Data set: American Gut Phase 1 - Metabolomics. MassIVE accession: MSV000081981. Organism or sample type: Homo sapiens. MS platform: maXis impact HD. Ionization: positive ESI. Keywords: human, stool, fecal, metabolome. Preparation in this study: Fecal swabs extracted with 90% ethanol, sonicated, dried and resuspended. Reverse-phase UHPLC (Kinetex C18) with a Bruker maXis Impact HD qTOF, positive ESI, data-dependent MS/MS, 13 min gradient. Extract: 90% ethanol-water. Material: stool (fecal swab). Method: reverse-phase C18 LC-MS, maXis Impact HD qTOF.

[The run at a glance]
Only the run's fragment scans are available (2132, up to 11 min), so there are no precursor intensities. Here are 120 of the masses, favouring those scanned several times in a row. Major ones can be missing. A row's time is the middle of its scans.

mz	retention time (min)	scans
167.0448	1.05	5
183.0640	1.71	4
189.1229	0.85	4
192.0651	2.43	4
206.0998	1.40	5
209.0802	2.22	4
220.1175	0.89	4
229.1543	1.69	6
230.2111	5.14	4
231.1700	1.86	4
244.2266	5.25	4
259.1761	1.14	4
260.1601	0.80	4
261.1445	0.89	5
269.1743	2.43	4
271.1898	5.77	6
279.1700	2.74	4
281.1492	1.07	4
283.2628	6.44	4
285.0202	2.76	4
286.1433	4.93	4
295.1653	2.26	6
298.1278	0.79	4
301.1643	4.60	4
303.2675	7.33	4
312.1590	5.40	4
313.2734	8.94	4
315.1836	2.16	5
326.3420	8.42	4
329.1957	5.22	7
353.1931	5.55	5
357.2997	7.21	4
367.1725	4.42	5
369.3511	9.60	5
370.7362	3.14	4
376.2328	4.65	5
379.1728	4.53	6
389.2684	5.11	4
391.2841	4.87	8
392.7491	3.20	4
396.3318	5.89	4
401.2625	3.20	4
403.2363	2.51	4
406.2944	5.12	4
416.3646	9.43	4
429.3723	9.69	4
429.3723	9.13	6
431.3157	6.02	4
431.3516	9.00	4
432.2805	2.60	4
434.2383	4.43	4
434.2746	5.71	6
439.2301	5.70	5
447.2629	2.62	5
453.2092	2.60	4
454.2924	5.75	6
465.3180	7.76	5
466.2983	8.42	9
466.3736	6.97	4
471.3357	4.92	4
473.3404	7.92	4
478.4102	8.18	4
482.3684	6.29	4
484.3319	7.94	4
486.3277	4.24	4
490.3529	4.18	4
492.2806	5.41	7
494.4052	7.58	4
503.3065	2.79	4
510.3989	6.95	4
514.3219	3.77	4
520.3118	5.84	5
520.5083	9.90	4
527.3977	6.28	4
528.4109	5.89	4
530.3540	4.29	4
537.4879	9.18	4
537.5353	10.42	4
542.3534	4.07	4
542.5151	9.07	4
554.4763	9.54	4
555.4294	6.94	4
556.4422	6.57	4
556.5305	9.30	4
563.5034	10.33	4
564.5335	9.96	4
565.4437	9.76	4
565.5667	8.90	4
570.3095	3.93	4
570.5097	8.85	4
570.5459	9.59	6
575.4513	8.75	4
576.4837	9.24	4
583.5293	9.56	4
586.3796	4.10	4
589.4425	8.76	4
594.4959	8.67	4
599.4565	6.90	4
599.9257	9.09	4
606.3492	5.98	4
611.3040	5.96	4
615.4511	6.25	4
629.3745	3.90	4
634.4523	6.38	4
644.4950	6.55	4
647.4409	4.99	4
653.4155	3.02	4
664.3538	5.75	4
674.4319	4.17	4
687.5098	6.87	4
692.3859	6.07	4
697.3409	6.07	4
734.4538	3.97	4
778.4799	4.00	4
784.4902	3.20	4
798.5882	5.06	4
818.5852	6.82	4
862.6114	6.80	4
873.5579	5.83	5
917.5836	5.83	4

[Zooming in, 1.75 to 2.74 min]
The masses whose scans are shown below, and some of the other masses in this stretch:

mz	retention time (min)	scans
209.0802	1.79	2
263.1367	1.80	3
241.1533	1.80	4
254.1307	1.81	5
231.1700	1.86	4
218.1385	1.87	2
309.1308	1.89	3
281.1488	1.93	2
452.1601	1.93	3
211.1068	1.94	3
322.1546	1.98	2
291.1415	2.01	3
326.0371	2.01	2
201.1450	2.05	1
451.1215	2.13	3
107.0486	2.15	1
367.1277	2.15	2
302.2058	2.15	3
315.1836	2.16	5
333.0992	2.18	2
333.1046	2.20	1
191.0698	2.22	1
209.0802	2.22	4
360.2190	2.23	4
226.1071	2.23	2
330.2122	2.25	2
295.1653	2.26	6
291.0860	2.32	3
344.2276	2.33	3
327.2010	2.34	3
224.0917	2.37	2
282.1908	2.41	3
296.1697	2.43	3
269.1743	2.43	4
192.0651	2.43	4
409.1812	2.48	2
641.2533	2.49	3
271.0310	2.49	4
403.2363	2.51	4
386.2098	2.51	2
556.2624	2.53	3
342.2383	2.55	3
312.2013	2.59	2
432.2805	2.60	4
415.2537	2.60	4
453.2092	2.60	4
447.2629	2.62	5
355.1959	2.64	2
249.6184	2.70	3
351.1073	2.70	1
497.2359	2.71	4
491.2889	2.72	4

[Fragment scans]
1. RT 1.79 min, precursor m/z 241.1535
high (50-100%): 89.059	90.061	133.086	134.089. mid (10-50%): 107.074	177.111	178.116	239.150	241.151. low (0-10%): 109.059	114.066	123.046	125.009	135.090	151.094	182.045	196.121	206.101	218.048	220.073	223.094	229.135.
Tentative composition C12H21N2O3+. This scan alone may not settle the call.

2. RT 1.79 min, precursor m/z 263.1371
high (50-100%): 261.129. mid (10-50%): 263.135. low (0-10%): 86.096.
Tentative composition C12H20N2NaO3+. This ion alone may not settle the call.

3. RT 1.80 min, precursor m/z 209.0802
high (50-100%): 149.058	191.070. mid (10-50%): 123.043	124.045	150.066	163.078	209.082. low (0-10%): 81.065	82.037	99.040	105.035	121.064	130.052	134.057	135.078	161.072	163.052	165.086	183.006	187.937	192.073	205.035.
Ion C11H13O4+, likely [M+H]+ of C11H12O4; structure open. This scan alone may not settle the call. Estimated probability 0.83.
Assigned peaks:
- 121.064 = C8H9O+ (C3H4O3 lost)
- 123.043 = C7H7O2+ (C4H6O2 lost)
- 149.058 = C9H9O2+ (C2H4O2 lost)
- 191.070 = C11H11O3+ (H2O lost)
- 209.082 = precursor
Structure candidates for C11H12O4 [M+H]+, most likely first:
- 0.04 5-(3,4-Dihydroxybenzyl)-4,5-dihydrofuran-2(3H)-one, O=C1CCC(Cc2ccc(O)c(O)c2)O1
- 0.03 5-[(2,3-dihydroxyphenyl)methyl]oxolan-2-one, O=C1CCC(Cc2cccc(O)c2O)O1
- 0.03 2-(6-hydroxy-2-methyl-3H-1-benzofuran-2-yl)acetic acid, CC1(CC(=O)O)Cc2ccc(O)cc2O1
- 0.90 something else

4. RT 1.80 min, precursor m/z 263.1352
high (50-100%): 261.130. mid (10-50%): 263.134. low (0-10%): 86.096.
Tentative composition C12H20N2NaO3+. This ion alone may not settle the call.

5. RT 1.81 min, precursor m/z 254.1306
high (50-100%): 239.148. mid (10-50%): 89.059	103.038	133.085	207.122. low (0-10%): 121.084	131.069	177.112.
No confident formula. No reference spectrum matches.

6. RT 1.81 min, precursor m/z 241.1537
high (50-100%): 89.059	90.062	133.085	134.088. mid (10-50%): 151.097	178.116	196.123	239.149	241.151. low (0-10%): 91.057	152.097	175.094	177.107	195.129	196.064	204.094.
Tentative composition C12H21N2O3+. This scan alone may not settle the call.

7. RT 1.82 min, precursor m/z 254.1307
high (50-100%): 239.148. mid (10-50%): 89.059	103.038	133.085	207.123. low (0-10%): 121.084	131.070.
No confident formula. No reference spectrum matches.

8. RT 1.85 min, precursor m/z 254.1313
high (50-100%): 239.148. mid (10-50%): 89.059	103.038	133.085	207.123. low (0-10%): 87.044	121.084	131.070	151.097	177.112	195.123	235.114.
No confident formula. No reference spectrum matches.

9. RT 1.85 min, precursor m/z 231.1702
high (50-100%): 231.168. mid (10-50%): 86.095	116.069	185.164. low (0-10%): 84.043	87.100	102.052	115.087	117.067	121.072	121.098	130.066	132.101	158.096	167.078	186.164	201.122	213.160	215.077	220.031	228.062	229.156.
Ion C11H23N2O3+, likely [M+H]+ of C11H22N2O3; structure open.

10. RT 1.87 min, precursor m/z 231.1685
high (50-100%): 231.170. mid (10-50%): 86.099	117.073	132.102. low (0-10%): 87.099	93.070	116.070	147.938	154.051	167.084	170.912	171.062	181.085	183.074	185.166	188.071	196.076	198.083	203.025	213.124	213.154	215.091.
Small ions: 116.070 C5H10NO2+. No confident formula. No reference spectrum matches.

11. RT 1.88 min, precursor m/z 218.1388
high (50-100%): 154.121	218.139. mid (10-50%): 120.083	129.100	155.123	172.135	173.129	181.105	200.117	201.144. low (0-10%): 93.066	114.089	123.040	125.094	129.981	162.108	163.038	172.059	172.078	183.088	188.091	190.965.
Ion formula C10H20NO4+; adduct and structure open. This scan alone may not settle the call.

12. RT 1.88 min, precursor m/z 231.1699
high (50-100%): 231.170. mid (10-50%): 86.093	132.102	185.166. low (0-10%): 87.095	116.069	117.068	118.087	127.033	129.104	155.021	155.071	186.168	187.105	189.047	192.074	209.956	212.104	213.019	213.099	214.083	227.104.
Ion C11H23N2O3+, likely [M+H]+ of C11H22N2O3; structure open.

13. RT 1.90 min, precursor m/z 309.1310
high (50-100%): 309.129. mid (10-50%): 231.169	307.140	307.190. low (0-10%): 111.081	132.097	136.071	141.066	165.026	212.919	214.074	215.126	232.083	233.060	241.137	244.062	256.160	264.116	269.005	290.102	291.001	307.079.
Tentative composition C14H22NaO6+. This ion alone may not settle the call.

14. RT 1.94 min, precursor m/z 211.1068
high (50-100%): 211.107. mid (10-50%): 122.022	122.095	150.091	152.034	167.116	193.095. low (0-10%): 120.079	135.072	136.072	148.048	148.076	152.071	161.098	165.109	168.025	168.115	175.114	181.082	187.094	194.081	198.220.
Tentative composition C10H15N2O3+. Estimated probability 0.59.
Assigned peaks:
- 120.079 = C8H10N+ (C2H5NO3 lost)
- 122.022 = C6H4NO2+ (C4H11NO lost)
- 122.095 = C8H12N+ (C2H3NO3 lost)
- 148.076 = C9H10NO+ (CH5NO2 lost)
- 150.091 = C9H12NO+ (CH3NO2 lost)
- 152.034 = C7H6NO3+ (C3H9N lost)
- 167.116 = C9H15N2O+ (CO2 lost)
- 193.095 = C10H13N2O2+ (H2O lost)
- 194.081 = C10H12NO3+ (NH3 lost)
- 211.107 = precursor

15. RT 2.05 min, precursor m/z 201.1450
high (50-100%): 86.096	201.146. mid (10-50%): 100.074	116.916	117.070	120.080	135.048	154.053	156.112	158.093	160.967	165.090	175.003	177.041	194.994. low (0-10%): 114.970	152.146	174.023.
Small ions: 156.112 C7H14N3O+. No confident formula. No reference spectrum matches.

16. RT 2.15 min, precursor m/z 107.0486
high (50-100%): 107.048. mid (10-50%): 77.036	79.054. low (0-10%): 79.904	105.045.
Tentative composition C7H7O+. This ion alone may not settle the call.

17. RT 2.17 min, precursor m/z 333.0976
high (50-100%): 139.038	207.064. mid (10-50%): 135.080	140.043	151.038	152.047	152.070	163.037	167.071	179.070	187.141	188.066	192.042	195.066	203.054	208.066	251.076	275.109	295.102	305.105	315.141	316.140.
Small ions: 152.070 C8H10NO2+, 139.038 C7H7O3+, 135.080 C9H11O+. No confident formula. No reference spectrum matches.

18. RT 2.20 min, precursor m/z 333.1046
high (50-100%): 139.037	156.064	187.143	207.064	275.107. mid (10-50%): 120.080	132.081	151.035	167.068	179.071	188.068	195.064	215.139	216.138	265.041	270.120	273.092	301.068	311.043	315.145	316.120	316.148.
Losses from the precursor: C5H8 to 265.041. Small ions: 120.080 C8H10N+. No confident formula. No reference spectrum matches.

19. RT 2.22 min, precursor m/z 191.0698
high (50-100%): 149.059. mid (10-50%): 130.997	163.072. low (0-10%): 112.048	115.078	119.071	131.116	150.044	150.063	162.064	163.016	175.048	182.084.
Tentative composition C11H11O3+. Estimated probability 0.81.
Assigned peaks:
- 149.059 = C9H9O2+ (C2H2O lost)

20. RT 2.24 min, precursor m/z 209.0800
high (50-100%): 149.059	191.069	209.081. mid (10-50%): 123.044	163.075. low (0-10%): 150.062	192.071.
Ion formula C11H13O4+; adduct and structure open. Estimated probability 1.00.
Assigned peaks:
- 123.044 = C7H7O2+ (C4H6O2 lost)
- 149.059 = C9H9O2+ (C2H4O2 lost)
- 163.075 = C10H11O2+ (CH2O2 lost)
- 191.069 = C11H11O3+ (H2O lost)
- 209.081 = precursor

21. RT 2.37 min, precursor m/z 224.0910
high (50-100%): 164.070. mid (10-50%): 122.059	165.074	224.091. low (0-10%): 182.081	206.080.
Ion C11H14NO4+, likely [M+H]+ of C11H13NO4; structure open. Estimated probability 0.99. Likely class: Phenylpropanoic acids.
Assigned peaks:
- 122.059 = C7H8NO+
- 164.070 = C9H10NO2+ (C2H4O2 lost)
- 206.080 = C11H12NO3+ (H2O lost)
- 224.091 = precursor
Structure candidates for C11H13NO4 [M+H]+, most likely first:
- 0.26 3-(3-acetamido-4-hydroxyphenyl)propanoic acid, CC(=O)Nc1cc(CCC(=O)O)ccc1O
- 0.74 something else

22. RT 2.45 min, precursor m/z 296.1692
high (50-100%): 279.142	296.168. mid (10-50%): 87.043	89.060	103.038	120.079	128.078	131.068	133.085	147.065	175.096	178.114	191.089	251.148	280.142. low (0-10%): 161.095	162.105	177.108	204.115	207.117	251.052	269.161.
Ion formula C12H26NO7+; adduct and structure open. Estimated probability 0.98.
Assigned peaks:
- 87.043 = C4H7O2+
- 89.060 = C4H9O2+
- 103.038 = C4H7O3+
- 133.085 = C6H13O3+
- 147.065 = C6H11O4+
- 161.095 = C11H13O+
- 175.096 = C8H15O4+
- 191.089 = C8H15O5+
- 251.148 = C11H23O6+ (CH3NO lost)
- 279.142 = C12H23O7+ (NH3 lost)
- 296.168 = precursor

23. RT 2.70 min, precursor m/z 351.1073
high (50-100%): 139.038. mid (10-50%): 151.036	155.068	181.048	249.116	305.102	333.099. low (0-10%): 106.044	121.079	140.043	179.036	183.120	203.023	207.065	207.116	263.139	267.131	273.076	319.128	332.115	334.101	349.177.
Ion formula C17H19O8+; adduct and structure open. Estimated probability 0.96.
Assigned peaks:
- 139.038 = C7H7O3+
- 181.048 = C9H9O4+
- 273.076 = C15H13O5+ (C2H6O3 lost)

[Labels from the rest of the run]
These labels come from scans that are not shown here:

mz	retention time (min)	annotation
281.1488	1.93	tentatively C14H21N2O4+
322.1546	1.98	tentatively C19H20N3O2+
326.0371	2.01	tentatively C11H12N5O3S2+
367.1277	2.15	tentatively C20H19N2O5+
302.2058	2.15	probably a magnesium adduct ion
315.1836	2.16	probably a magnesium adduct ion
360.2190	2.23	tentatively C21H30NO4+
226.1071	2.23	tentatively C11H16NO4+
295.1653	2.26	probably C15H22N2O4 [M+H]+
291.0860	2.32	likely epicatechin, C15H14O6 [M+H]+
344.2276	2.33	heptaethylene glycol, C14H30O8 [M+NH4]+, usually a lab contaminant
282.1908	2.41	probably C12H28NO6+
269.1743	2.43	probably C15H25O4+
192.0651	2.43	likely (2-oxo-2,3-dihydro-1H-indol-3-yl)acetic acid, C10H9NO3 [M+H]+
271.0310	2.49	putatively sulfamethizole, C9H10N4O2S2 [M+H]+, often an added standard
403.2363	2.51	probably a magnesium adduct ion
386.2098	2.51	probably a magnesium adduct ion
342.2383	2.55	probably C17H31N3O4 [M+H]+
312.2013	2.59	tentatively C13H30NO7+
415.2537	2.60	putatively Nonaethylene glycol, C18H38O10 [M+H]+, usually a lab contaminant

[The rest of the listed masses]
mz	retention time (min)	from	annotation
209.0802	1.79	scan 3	probably C11H12O4 [M+H]+
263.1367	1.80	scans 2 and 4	tentatively C12H20N2NaO3+
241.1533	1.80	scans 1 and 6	tentatively C12H21N2O3+
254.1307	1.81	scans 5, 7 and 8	unlabelled
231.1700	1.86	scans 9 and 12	probably C11H22N2O3 [M+H]+
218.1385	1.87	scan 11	probably C10H20NO4+
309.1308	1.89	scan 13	tentatively C14H22NaO6+
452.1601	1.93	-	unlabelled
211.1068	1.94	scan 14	tentatively C10H15N2O3+
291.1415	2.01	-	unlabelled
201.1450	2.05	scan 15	unlabelled
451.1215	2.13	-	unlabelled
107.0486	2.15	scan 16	tentatively C7H7O+
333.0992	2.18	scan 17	unlabelled
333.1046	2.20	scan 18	unlabelled
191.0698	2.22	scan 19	tentatively C11H11O3+
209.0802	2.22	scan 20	C11H13O4+
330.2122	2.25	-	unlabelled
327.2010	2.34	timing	probably [M+H]+ of the molecule that gives 344.2276 (heptaethylene glycol), usually a lab contaminant
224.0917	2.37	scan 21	probably C11H13NO4 [M+H]+
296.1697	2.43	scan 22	C12H26NO7+
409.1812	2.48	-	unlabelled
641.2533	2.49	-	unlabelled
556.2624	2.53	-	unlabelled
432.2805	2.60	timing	probably [M+NH4]+ of the molecule that gives 415.2537 (putatively Nonaethylene glycol), usually a lab contaminant
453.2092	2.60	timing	probably [M+K]+ of the molecule that gives 415.2537 (putatively Nonaethylene glycol), usually a lab contaminant
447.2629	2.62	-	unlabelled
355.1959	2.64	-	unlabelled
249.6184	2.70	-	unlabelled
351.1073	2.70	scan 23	C17H19O8+
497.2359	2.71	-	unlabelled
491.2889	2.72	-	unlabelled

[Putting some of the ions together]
- At 2.33 min, 2 masses probably come from one molecule, heptaethylene glycol (C14H30O8), usually a lab contaminant: 344.2276 [M+NH4]+ and 327.2010 [M+H]+.
- At 2.60 min, 3 masses probably come from one molecule, putatively Nonaethylene glycol (C18H38O10), usually a lab contaminant: 415.2537 [M+H]+, 432.2805 [M+NH4]+ and 453.2092 [M+K]+.